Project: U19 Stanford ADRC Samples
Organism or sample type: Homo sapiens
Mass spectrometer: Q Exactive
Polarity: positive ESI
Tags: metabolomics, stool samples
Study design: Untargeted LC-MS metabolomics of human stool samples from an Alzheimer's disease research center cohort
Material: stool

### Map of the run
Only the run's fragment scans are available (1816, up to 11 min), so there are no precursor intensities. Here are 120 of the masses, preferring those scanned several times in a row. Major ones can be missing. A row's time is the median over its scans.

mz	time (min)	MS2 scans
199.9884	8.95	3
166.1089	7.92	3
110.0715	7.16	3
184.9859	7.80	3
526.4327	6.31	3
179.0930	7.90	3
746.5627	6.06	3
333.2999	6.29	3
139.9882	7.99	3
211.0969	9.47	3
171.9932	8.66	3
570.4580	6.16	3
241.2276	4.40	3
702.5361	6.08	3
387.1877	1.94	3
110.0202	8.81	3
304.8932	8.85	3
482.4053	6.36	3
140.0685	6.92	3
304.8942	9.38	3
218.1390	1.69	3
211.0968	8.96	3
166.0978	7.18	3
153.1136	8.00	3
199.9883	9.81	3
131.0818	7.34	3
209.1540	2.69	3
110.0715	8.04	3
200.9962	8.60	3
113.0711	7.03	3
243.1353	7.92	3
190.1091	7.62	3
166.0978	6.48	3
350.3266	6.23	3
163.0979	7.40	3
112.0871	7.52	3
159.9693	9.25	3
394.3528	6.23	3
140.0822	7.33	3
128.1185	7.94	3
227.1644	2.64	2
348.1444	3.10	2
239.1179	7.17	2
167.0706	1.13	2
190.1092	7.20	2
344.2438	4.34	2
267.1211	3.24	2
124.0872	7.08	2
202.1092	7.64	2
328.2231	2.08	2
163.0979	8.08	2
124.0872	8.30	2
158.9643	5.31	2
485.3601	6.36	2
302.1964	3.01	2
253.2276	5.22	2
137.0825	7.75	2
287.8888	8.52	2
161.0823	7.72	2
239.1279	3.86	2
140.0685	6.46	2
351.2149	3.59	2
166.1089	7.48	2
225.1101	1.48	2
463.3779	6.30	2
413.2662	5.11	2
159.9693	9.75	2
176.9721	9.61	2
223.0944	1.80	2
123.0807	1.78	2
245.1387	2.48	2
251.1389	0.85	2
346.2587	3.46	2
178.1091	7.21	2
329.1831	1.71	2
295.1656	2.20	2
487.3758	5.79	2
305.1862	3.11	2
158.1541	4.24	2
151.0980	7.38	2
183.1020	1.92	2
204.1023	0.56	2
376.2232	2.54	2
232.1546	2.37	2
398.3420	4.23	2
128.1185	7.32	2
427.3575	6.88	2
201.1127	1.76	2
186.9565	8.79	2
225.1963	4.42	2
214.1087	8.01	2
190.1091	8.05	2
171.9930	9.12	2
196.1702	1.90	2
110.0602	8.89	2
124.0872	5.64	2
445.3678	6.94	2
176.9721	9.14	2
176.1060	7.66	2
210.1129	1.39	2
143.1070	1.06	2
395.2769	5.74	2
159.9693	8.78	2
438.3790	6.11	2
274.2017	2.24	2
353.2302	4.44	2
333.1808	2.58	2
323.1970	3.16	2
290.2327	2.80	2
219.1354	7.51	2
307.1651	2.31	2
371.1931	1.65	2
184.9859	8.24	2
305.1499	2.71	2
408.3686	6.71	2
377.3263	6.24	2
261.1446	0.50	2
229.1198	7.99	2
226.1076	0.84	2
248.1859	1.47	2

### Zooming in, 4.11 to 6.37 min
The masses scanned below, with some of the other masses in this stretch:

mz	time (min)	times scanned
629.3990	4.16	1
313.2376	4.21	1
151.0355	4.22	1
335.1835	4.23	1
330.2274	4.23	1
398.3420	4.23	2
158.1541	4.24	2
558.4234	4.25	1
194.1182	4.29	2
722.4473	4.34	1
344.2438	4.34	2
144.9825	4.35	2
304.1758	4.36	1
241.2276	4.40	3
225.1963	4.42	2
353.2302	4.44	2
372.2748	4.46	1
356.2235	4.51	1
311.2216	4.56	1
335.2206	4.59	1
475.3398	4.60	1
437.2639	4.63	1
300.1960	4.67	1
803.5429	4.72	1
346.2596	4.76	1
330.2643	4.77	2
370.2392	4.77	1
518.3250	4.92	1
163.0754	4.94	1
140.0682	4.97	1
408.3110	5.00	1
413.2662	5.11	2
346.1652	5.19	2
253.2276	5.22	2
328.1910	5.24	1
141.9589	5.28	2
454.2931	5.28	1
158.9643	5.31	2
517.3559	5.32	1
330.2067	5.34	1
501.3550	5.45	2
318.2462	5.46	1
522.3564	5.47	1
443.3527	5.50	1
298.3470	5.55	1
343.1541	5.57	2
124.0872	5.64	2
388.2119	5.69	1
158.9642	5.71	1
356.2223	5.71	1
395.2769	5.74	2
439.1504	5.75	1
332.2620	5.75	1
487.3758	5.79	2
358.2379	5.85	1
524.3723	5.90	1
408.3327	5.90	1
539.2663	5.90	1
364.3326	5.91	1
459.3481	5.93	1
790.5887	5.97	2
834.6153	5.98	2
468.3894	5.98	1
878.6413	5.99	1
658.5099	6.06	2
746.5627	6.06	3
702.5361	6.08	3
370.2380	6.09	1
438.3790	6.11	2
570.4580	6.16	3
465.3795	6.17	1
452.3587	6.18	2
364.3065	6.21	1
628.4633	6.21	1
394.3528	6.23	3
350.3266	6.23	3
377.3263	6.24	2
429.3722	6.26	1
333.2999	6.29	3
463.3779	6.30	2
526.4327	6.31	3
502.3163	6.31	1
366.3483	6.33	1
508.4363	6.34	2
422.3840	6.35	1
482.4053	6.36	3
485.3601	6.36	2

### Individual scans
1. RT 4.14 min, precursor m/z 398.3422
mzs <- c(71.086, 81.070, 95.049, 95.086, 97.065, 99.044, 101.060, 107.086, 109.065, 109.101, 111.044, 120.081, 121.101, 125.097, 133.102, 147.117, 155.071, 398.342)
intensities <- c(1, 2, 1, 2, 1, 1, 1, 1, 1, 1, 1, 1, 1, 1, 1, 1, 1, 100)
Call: Ion formula probably C27H44NO+.
Possible structures for C27H43NO [M+H]+ (probability): Solanidine, CC1CCC2C(C)C3C(CC4C5CC=C6CC(O)CCC6(C)C5CCC43C)N2C1 (0.25); not listed (0.75)
Annotated peaks: 398.342 C27H44NO+ (precursor); 147.117 C11H15+; 133.102 C10H13+; 125.097 C8H13O+; 121.101 C9H13+; 120.081 C8H10N+; 109.101 C8H13+; 109.065 C7H9O+; 107.086 C8H11+; 97.065 C6H9O+; 95.086 C7H11+; 95.049 C6H7O+; 81.070 C6H9+; 71.086 C5H11+

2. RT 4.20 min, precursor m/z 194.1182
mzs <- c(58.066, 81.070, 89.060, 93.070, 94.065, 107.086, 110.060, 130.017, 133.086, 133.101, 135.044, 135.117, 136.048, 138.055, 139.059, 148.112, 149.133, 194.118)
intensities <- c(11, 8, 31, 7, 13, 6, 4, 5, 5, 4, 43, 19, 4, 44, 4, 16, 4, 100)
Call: Likely formula C11H15NO2 ([M+H]+, ion C11H16NO2+).
Possible structures for C11H15NO2 [M+H]+ (probability): Butyl 4-aminobenzoate, CCCCOC(=O)c1ccc(N)cc1 (0.14); Isobutamben, CC(C)COC(=O)c1ccc(N)cc1 (0.04); not listed (0.82)
Annotated peaks: 194.118 C11H16NO2+ (precursor); 148.112 C10H14N+ (loss of CH2O2); 138.055 C7H8NO2+ (loss of C4H8); 135.117 C10H15+ (loss of CHNO2); 135.044 C8H7O2+ (loss of C3H9N); 133.101 C10H13+ (loss of CH3NO2); 110.060 C6H8NO+ (loss of C5H8O); 107.086 C8H11+ (loss of C3H5NO2); 94.065 C6H8N+ (loss of C5H8O2); 93.070 C7H9+ (loss of C4H7NO2); 81.070 C6H9+ (loss of C5H7NO2); 58.066 C3H8N+ (loss of C8H8O2)

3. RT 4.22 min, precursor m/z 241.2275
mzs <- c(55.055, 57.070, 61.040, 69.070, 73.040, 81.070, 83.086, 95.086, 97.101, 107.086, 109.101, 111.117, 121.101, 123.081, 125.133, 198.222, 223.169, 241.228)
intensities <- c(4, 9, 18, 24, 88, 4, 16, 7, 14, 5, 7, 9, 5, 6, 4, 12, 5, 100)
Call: Likely formula C14H28N2O ([M+H]+, ion C14H29N2O+).
Possible structures for C14H28N2O [M+H]+ (probability): 4-undecylimidazolidin-2-one, CCCCCCCCCCCC1CNC(=O)N1 (0.08); 5,5-dipentyl-1,3-diazinan-2-one, CCCCCC1(CCCCC)CNC(=O)NC1 (0.07); 4,5,6-tri(propan-2-yl)-1,3-diazepan-2-one, CC(C)C1CNC(=O)NC(C(C)C)C1C(C)C (0.04); CCCCCC1(CCCCC)CCNC(=O)N1 (in silico) (0.03); not listed (0.78)
Annotated peaks: 241.228 C14H29N2O+ (precursor); 198.222 C13H28N+ (loss of HNCO); 125.133 C9H17+ (loss of C5H12N2O); 123.081 C8H11O+; 121.101 C9H13+; 111.117 C8H15+ (loss of C6H14N2O); 109.101 C8H13+ (loss of C6H16N2O); 107.086 C8H11+; 97.101 C7H13+ (loss of C7H16N2O); 95.086 C7H11+ (loss of C7H18N2O); 83.086 C6H11+ (loss of C8H18N2O); 81.070 C6H9+ (loss of C8H20N2O); 73.040 C2H5N2O+ (loss of C12H24); 69.070 C5H9+ (loss of C9H20N2O); 57.070 C4H9+ (loss of C10H20N2O); 55.055 C4H7+ (loss of C10H22N2O)

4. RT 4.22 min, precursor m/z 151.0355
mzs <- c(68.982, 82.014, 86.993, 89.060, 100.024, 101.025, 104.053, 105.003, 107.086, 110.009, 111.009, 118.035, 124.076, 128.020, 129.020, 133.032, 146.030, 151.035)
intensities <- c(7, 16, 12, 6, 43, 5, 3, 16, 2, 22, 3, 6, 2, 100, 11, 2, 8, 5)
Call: Likely magnesium adduct ion: MgC5H7N2O2+.

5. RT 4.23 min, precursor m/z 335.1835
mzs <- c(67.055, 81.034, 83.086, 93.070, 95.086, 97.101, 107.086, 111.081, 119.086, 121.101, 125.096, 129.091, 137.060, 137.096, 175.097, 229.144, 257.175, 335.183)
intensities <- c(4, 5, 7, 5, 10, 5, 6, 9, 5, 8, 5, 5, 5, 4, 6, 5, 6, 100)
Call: Ion formula probably C17H28NaO5+. This ion alone may not settle the call.
Annotated peaks: 335.183 C17H28NaO5+ (precursor); 257.175 C14H25O4+ (loss of C3H3NaO); 229.144 C12H21O4+ (loss of C5H7NaO); 175.097 C8H15O4+ (loss of C9H13NaO); 137.096 C9H13O+ (loss of C8H15NaO4); 137.060 C8H9O2+ (loss of C9H19NaO3); 129.091 C7H13O2+; 125.096 C8H13O+; 121.101 C9H13+; 119.086 C9H11+; 111.081 C7H11O+; 107.086 C8H11+; 97.101 C7H13+; 95.086 C7H11+; 93.070 C7H9+; 83.086 C6H11+; 81.034 C5H5O+; 67.055 C5H7+

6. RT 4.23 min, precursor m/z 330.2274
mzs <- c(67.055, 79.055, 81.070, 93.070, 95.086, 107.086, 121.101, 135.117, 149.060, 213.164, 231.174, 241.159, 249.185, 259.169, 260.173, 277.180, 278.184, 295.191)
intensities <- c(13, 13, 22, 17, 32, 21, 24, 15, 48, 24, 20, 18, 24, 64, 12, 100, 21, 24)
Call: Likely formula C17H28O5 ([M+NH4]+, ion C17H32NO5+).
Annotated peaks: 295.191 C17H27O4+ (loss of H2O + NH3); 277.180 C17H25O3+ (loss of 2 H2O + NH3); 259.169 C17H23O2+; 249.185 C16H25O2+; 241.159 C17H21O+; 231.174 C16H23O+; 213.164 C16H21+; 149.060 C9H9O2+; 135.117 C10H15+ (loss of C7H17NO5); 121.101 C9H13+; 107.086 C8H11+; 95.086 C7H11+; 93.070 C7H9+; 81.070 C6H9+; 79.055 C6H7+; 67.055 C5H7+

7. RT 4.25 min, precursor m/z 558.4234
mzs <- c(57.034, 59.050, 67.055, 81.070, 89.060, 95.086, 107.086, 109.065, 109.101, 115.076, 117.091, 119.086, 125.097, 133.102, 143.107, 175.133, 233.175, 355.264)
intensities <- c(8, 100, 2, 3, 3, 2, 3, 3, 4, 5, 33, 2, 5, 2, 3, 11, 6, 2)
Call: Likely PPG (9), CC(O)COC(C)COC(C)COC(C)COC(C)COC(C)COC(C)COC(C)COC(C)CO (C27H56O10, [M+NH4]+). Class: Organooxygen compounds.
Possible structures for C27H56O10 [M+NH4]+ (probability): PPG (9), CC(O)COC(C)COC(C)COC(C)COC(C)COC(C)COC(C)COC(C)COC(C)CO (0.89); not listed (0.11)
Annotated peaks: 233.175 C12H25O4+; 175.133 C9H19O3+; 125.097 C8H13O+; 117.091 C6H13O2+; 115.076 C6H11O2+; 109.101 C8H13+; 59.050 C3H7O+; 57.034 C3H5O+

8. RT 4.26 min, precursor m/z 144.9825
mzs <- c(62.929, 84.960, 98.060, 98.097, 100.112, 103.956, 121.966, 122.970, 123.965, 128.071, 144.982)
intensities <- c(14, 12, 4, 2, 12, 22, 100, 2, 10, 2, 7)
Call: Reads as inorganic or metal-containing ion.

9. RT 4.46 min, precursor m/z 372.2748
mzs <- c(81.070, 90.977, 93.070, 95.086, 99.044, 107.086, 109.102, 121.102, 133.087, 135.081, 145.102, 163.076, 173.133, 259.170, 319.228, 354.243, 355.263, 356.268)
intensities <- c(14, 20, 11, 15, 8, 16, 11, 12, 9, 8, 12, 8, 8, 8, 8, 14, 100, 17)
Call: Likely formula C20H34O5 ([M+NH4]+, ion C20H38NO5+). Much of the strong signal is not assigned to this ion.

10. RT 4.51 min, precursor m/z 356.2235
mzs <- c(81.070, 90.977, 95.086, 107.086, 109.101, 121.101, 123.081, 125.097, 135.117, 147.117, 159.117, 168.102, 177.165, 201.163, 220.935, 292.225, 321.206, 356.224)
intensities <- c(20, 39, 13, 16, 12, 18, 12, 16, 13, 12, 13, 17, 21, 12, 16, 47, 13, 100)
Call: Likely formula C17H35NO3S ([M+Na]+, ion C17H35NNaO3S+). This scan alone may not settle the call.
Annotated peaks: 356.224 C17H35NNaO3S+ (precursor); 292.225 C16H31NNaO2+ (loss of CH4OS); 201.163 C15H21+; 177.165 C13H21+; 168.102 C9H14NO2+; 159.117 C12H15+; 147.117 C11H15+; 135.117 C10H15+; 125.097 C8H13O+; 123.081 C8H11O+; 121.101 C9H13+; 109.101 C8H13+; 107.086 C8H11+; 95.086 C7H11+; 81.070 C6H9+

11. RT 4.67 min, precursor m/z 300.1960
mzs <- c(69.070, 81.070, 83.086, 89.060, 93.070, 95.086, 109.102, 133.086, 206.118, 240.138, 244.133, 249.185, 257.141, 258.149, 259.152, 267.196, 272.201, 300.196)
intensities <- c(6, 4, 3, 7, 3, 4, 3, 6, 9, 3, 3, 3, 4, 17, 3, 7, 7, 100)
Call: Likely formula C19H25NO2 ([M+H]+, ion C19H26NO2+).
Possible structures for C19H25NO2 [M+H]+ (probability): C=CCC12C=CCCC3C(=O)N4CC(C)C(CC4C31C)C2=O (0.09); CC(C)C1CC(=O)C2=C3NC(=O)C4CCCC(C)(CC=C21)C34 (in silico) (0.05); not listed (0.86)
Annotated peaks: 300.196 C19H26NO2+ (precursor); 272.201 C18H26NO+ (loss of CO); 258.149 C16H20NO2+ (loss of C3H6); 257.141 C16H19NO2+•; 244.133 C15H18NO2+ (loss of C4H8); 240.138 C16H18NO+ (loss of C3H8O); 206.118 C12H16NO2+ (loss of C7H10); 109.102 C8H13+ (loss of C11H13NO2); 95.086 C7H11+; 93.070 C7H9+; 83.086 C6H11+; 81.070 C6H9+; 69.070 C5H9+

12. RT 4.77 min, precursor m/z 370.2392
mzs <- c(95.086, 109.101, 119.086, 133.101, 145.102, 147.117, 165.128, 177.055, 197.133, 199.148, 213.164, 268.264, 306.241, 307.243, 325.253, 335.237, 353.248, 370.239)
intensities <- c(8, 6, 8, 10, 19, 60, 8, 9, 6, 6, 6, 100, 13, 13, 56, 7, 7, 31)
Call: Small ions: 165.128 C11H17O+, 147.117 C11H15+, 145.102 C11H13+, 133.101 C10H13+, 119.086 C9H11+, 109.101 C8H13+, 95.086 C7H11+.

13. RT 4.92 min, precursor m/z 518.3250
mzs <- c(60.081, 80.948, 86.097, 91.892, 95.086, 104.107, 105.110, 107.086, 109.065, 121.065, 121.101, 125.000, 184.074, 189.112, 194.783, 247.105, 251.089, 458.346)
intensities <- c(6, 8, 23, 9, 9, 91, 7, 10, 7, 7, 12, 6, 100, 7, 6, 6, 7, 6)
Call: Fragments are those of a lysophosphatidylcholine. Mass fits LPC 18:3, C26H48NO7P, as [M+H]+.
Annotated peaks: 189.112 C9H17O4+; 184.074 C5H15NO4P+; 125.000 C2H6O4P+; 121.101 C9H13+; 121.065 C8H9O+; 109.065 C7H9O+; 107.086 C8H11+; 104.107 C5H14NO+; 95.086 C7H11+; 86.097 C5H12N+; 60.081 C3H10N+

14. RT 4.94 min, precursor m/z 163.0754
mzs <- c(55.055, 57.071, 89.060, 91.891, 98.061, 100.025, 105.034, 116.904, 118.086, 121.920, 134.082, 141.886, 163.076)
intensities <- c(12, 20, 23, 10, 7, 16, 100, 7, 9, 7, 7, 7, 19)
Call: Likely formula C10H10O2 ([M+H]+, ion C10H11O2+).
Possible structures for C10H10O2 [M+H]+ (probability): 3-methyl-2,4-benzodioxepine, CC1OC=c2ccccc2=CO1 (0.28); Allyl benzoate, C=CCOC(=O)c1ccccc1 (0.12); 1-hexa-1,3,5-triynoxybutan-2-ol, C#CC#CC#COCC(O)CC (0.12); not listed (0.48)
Annotated peaks: 163.076 C10H11O2+ (precursor); 105.034 C7H5O+ (loss of C3H6O); 55.055 C4H7+ (loss of C6H4O2)

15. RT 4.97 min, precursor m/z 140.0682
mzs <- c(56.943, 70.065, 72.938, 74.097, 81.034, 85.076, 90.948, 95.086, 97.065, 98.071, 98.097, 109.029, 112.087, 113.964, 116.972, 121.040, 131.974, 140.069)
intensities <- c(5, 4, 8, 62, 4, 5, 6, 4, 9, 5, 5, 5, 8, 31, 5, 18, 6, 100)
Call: Small ions: 98.071 C4H8N3+, 70.065 C4H8N+.

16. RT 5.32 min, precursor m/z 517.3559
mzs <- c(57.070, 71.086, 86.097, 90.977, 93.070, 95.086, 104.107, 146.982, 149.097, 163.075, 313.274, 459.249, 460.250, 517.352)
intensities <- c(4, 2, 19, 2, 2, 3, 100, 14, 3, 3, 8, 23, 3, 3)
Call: Small ions: 104.107 C5H14NO+, 86.097 C5H12N+. Possible markers: 104.107 (choline), 86.097 (leucine or isoleucine immonium).

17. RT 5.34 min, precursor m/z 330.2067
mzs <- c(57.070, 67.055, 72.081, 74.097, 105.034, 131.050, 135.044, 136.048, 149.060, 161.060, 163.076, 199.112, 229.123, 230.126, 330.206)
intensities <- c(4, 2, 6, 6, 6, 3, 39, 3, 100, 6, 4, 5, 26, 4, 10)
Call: The ion is C20H28NO3+. Class: Benzodioxoles.
Annotated peaks: 330.206 C20H28NO3+ (precursor); 229.123 C15H17O2+ (loss of C5H11NO); 199.112 C14H15O+ (loss of C6H13NO2); 161.060 C10H9O2+ (loss of C10H19NO); 149.060 C9H9O2+ (loss of C11H19NO); 135.044 C8H7O2+ (loss of C12H21NO); 105.034 C7H5O+; 74.097 C4H12N+; 72.081 C4H10N+

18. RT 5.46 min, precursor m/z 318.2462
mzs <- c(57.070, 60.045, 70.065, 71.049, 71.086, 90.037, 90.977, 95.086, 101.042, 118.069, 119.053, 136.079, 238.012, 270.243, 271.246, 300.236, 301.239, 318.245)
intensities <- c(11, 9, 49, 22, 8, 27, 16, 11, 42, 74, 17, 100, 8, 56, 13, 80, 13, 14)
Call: Likely formula C17H35NO2S ([M+H]+, ion C17H36NO2S+).
Possible structures for C17H35NO2S [M+H]+ (probability): N-(1-hydroxy-4-methylsulfanylbutan-2-yl)dodecanamide, CCCCCCCCCCCC(=O)NC(CO)CCSC (0.23); not listed (0.77)
Annotated peaks: 318.245 C17H36NO2S+ (precursor); 300.236 C17H34NOS+ (loss of H2O); 270.243 C16H32NO2+ (loss of CH4S); 136.079 C5H14NOS+ (loss of C12H22O); 119.053 C5H11OS+ (loss of C12H25NO); 118.069 C5H12NS+; 101.042 C5H9S+; 95.086 C7H11+; 90.037 C3H8NS+; 71.086 C5H11+; 71.049 C4H7O+; 70.065 C4H8N+; 60.045 C2H6NO+; 57.070 C4H9+

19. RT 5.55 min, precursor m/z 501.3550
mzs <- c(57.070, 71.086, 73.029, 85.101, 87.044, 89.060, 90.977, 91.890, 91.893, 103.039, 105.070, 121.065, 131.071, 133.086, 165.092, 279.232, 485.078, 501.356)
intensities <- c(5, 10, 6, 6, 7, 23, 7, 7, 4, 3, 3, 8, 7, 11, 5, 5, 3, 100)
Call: Likely formula C29H50O5 ([M+Na]+, ion C29H50NaO5+). This ion alone may not settle the call.
Annotated peaks: 501.356 C29H50NaO5+ (precursor); 279.232 C18H31O2+; 165.092 C10H13O2+; 131.071 C6H11O3+; 121.065 C8H9O+; 105.070 C8H9+; 103.039 C4H7O3+; 87.044 C4H7O2+; 85.101 C6H13+; 73.029 C3H5O2+; 71.086 C5H11+; 57.070 C4H9+

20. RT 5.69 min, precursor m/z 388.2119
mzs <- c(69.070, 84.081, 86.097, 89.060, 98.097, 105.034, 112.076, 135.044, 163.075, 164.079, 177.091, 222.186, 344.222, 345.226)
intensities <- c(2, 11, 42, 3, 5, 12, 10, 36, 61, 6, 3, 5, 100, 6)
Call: Likely formula C22H29NO5 ([M+H]+, ion C22H30NO5+).
Annotated peaks: 344.222 C21H30NO3+ (loss of CO2); 222.186 C14H24NO+ (loss of C8H6O4); 163.075 C10H11O2+; 135.044 C8H7O2+; 112.076 C6H10NO+; 105.034 C7H5O+; 98.097 C6H12N+; 86.097 C5H12N+; 84.081 C5H10N+

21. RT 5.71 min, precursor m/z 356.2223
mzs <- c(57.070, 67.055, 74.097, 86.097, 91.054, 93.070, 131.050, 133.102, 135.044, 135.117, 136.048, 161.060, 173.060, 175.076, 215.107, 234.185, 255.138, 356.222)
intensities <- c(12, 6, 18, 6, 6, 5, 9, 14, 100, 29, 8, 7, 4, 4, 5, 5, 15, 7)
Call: The ion is C22H30NO3+.
Annotated peaks: 356.222 C22H30NO3+ (precursor); 255.138 C17H19O2+ (loss of C5H11NO); 234.185 C15H24NO+ (loss of C7H6O2); 215.107 C14H15O2+ (loss of C8H15NO); 175.076 C11H11O2+ (loss of C11H19NO); 173.060 C11H9O2+ (loss of C11H21NO); 161.060 C10H9O2+ (loss of C12H21NO); 135.117 C10H15+; 135.044 C8H7O2+; 133.102 C10H13+; 131.050 C9H7O+; 93.070 C7H9+; 91.054 C7H7+; 86.097 C5H12N+; 74.097 C4H12N+; 67.055 C5H7+; 57.070 C4H9+

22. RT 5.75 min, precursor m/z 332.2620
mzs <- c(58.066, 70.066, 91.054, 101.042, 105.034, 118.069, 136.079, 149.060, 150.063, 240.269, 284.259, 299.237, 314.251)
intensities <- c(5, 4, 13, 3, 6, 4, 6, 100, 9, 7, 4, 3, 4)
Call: Small ions: 91.054 C7H7+. Tentative formulas, best first: C18H38NO2S+, score 0.48.

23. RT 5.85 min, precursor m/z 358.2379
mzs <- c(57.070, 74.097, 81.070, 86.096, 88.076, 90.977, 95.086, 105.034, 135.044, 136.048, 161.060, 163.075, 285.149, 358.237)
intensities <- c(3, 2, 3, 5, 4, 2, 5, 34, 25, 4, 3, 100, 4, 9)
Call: The ion is C22H32NO3+. Class: Benzodioxoles.
Annotated peaks: 358.237 C22H32NO3+ (precursor); 285.149 C18H21O3+ (loss of C4H11N); 163.075 C10H11O2+ (loss of C12H21NO); 135.044 C8H7O2+; 105.034 C7H5O+; 95.086 C7H11+; 86.096 C5H12N+

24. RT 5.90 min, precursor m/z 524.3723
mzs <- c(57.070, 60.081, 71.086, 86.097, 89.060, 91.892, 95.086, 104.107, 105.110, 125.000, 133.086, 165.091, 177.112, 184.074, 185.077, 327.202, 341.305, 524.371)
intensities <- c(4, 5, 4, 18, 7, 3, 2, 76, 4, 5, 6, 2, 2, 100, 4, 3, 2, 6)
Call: [M+H]+ of LPC 18:0, C26H54NO7P (rule-based lipid annotation). Branching and the place of the chain on the backbone are not determined.
Annotated peaks: 524.371 C26H55NO7P+ (precursor); 184.074 C5H15NO4P+; 125.000 C2H6O4P+; 104.107 C5H14NO+; 86.097 C5H12N+; 60.081 C3H10N+

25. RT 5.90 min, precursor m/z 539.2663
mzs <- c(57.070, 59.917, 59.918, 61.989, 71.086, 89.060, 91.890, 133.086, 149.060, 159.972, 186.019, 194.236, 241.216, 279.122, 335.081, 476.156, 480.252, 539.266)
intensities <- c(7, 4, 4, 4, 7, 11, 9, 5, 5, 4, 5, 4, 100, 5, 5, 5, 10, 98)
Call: Small ions: 89.060 C4H9O2+, 71.086 C5H11+, 57.070 C4H9+.

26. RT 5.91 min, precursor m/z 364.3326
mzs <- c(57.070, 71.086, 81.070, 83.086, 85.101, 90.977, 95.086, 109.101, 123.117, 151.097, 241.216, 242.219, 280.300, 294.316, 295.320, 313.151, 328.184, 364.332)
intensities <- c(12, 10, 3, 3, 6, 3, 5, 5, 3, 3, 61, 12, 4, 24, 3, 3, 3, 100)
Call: Ion formula probably C22H42N3O+.
Annotated peaks: 364.332 C22H42N3O+ (precursor); 294.316 C20H40N+ (loss of C2H2N2O); 280.300 C19H38N+ (loss of C3H4N2O); 123.117 C9H15+; 109.101 C8H13+; 95.086 C7H11+; 85.101 C6H13+; 83.086 C6H11+; 81.070 C6H9+; 71.086 C5H11+; 57.070 C4H9+

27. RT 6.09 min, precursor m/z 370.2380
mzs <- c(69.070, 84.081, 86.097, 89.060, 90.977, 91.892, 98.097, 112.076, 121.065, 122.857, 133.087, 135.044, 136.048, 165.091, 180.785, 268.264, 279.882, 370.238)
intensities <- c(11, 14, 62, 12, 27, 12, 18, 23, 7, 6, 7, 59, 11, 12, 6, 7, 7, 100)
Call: Likely formula C23H31NO3 ([M+H]+, ion C23H32NO3+). Class: Benzodioxoles.
Possible structures for C23H31NO3 [M+H]+ (probability): O=C(C=CCCCCCCC=Cc1ccc2c(c1)OCO2)N1CCCCC1 (0.47); not listed (0.53)
Annotated peaks: 370.238 C23H32NO3+ (precursor); 165.091 C10H13O2+; 135.044 C8H7O2+; 121.065 C8H9O+; 112.076 C6H10NO+; 98.097 C6H12N+; 86.097 C5H12N+; 84.081 C5H10N+; 69.070 C5H9+

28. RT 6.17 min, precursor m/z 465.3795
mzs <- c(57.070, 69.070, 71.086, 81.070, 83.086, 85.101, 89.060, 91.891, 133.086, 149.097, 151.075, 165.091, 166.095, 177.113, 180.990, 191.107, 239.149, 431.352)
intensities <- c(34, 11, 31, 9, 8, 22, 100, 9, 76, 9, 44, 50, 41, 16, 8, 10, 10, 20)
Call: Likely formula C25H52O7 ([M+H]+, ion C25H53O7+).
Possible structures for C25H52O7 [M+H]+ (probability): CCCCCCCCCCCCCOCCOCCOCCOCCOCCOCCO (0.31); CC(C)CCCCCCCCCCOCCOCCOCCOCCOCCOCCO (0.07); CCCCCCCCCCCCCC(O)COCCOCCOCCOCCOCCO (in silico) (0.05); not listed (0.57)
Annotated peaks: 239.149 C10H23O6+; 191.107 C12H15O2+; 165.091 C10H13O2+; 151.075 C9H11O2+; 149.097 C10H13O+; 85.101 C6H13+; 83.086 C6H11+; 81.070 C6H9+; 71.086 C5H11+; 69.070 C5H9+; 57.070 C4H9+

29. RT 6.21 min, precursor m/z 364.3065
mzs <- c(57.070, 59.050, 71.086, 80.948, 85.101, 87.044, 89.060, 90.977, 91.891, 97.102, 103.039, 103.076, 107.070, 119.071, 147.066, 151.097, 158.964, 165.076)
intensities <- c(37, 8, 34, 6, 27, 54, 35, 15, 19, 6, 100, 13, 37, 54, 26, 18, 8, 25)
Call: Likely formula C19H38O5 ([M+NH4]+, ion C19H42NO5+).
Possible structures for C19H38O5 [M+NH4]+ (probability): 2-[2-(2-tridecoxyethoxy)ethoxy]acetic acid, CCCCCCCCCCCCCOCCOCCOCC(=O)O (0.36); not listed (0.64)
Annotated peaks: 165.076 C6H13O5+ (loss of C13H29N); 151.097 C6H15O4+; 147.066 C6H11O4+; 119.071 C5H11O3+; 107.070 C4H11O3+; 103.076 C5H11O2+; 103.039 C4H7O3+; 97.102 C7H13+; 87.044 C4H7O2+; 85.101 C6H13+; 71.086 C5H11+; 59.050 C3H7O+; 57.070 C4H9+

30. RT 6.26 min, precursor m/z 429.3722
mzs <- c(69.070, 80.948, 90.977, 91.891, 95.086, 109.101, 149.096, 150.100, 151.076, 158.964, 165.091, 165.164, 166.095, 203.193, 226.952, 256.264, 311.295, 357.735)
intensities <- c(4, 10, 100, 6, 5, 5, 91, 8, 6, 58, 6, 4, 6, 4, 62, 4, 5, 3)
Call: Small ions: 149.096 C10H13O+, 109.101 C8H13+, 95.086 C7H11+.

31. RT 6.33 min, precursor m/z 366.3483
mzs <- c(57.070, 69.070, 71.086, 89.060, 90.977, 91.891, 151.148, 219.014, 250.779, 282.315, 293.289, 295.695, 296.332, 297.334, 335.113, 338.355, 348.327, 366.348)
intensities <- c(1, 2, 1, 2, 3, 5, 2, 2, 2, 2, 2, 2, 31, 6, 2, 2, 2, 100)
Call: Small ions: 151.148 C11H19+, 89.060 C4H9O2+, 69.070 C5H9+. Tentative formulas, best first: C22H44N3O+, score 0.26.

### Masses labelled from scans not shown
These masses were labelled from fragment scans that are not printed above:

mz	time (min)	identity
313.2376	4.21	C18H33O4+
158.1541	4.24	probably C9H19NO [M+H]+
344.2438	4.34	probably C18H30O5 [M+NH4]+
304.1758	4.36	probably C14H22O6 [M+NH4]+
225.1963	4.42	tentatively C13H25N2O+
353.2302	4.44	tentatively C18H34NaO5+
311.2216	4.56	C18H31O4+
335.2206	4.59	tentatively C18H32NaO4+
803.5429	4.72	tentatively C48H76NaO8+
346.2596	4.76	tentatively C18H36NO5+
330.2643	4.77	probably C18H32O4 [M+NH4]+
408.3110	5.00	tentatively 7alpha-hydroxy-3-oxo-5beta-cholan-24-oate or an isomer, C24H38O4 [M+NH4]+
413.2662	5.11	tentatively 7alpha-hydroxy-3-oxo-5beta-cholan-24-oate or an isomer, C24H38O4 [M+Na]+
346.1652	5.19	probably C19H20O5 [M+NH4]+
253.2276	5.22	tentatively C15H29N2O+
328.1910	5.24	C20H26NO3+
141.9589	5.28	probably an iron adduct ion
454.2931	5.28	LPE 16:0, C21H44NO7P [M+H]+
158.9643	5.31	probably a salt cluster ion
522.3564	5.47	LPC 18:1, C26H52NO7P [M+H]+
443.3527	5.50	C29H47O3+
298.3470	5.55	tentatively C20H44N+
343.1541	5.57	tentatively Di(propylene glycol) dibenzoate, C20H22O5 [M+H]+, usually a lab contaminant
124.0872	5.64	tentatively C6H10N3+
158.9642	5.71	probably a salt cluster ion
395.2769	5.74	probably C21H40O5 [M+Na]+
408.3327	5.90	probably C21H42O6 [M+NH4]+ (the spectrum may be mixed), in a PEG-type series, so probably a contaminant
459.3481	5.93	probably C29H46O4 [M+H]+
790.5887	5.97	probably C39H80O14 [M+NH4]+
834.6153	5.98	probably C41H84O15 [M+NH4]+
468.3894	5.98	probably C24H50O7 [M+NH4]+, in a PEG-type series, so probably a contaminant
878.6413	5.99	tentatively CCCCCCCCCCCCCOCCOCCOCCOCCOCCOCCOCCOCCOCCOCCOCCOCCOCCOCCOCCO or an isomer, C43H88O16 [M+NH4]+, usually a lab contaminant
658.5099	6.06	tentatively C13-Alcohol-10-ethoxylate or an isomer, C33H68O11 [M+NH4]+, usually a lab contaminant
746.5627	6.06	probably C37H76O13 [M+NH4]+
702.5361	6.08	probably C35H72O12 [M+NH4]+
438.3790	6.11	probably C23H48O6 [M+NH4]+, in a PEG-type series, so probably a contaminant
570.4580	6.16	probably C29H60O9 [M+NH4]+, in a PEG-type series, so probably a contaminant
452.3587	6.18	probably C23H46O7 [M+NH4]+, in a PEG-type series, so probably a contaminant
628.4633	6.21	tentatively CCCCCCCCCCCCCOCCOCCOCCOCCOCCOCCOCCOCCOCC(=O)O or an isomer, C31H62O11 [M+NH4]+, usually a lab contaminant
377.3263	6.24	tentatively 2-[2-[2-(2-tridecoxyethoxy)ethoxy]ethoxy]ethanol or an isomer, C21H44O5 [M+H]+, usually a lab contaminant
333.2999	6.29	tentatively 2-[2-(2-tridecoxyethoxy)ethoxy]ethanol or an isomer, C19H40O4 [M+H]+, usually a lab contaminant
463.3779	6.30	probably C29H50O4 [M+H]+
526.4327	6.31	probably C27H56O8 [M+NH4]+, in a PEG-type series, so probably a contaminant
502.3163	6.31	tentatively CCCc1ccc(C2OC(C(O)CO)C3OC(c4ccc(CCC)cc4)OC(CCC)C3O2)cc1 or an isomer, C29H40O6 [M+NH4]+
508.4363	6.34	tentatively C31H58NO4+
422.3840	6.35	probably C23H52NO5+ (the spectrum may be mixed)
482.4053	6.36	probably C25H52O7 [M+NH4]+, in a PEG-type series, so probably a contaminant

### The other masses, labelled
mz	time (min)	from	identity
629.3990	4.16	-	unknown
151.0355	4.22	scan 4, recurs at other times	probably a magnesium adduct ion (perhaps background, or a peak's tail)
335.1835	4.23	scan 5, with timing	probably [M+Na]+ of the molecule that gives 330.2274 (C17H28O5)
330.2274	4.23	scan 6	probably C17H28O5 [M+NH4]+
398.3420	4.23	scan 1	tentatively C27H44NO+
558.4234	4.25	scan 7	likely PPG (9), C27H56O10 [M+NH4]+, usually a lab contaminant
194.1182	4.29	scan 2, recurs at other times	probably C11H15NO2 [M+H]+ (perhaps background, or a peak's tail)
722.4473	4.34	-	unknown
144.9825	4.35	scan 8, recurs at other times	probably an inorganic or metal-containing ion (perhaps background, or a peak's tail)
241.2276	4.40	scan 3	probably C14H28N2O [M+H]+
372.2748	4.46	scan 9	probably C20H34O5 [M+NH4]+ (the spectrum may be mixed)
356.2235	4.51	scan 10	probably C17H35NO3S [M+Na]+
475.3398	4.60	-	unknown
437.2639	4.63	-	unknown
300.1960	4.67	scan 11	probably C19H25NO2 [M+H]+
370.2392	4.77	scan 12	unknown
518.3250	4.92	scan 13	LPC 18:3, C26H48NO7P [M+H]+
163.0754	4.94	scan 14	probably C10H10O2 [M+H]+
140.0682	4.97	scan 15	unknown
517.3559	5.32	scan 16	unknown
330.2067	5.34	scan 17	C20H28NO3+
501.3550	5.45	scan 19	probably C29H50O5 [M+Na]+
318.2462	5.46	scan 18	probably C17H35NO2S [M+H]+
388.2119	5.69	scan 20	probably C22H29NO5 [M+H]+
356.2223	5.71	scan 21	C22H30NO3+
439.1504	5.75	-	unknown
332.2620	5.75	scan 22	unknown
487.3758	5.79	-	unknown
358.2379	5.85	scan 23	C22H32NO3+
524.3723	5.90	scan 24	LPC 18:0, C26H54NO7P [M+H]+
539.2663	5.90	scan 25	unknown
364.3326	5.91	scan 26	tentatively C22H42N3O+
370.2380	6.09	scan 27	probably C23H31NO3 [M+H]+
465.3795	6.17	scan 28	probably C25H52O7 [M+H]+
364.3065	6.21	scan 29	probably C19H38O5 [M+NH4]+, in a PEG-type series, so probably a contaminant
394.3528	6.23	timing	probably [M+NH4]+ of the molecule that gives 377.3263 (C21H44O5), usually a lab contaminant
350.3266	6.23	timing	probably [M+NH4]+ of the molecule that gives 333.2999 (tentatively 2-[2-(2-tridecoxyethoxy)ethoxy]ethanol or an isomer), usually a lab contaminant
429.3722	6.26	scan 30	unknown
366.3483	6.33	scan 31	unknown
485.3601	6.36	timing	probably [M+Na]+ of the molecule that gives 463.3779 (C29H50O4)

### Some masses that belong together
- At 4.23 min, 2 masses probably come from one molecule, C17H28O5: 330.2274 [M+NH4]+ and 335.1835 [M+Na]+.
- At 6.24 min, 2 masses probably come from one molecule, tentatively 2-[2-[2-(2-tridecoxyethoxy)ethoxy]ethoxy]ethanol or an isomer (C21H44O5), usually a lab contaminant: 377.3263 [M+H]+ and 394.3528 [M+NH4]+.
- At 6.29 min, 2 masses probably come from one molecule, tentatively 2-[2-(2-tridecoxyethoxy)ethoxy]ethanol or an isomer (C19H40O4), usually a lab contaminant: 333.2999 [M+H]+ and 350.3266 [M+NH4]+.
- At 6.30 min, 2 masses probably come from one molecule, C29H50O4: 463.3779 [M+H]+ and 485.3601 [M+Na]+.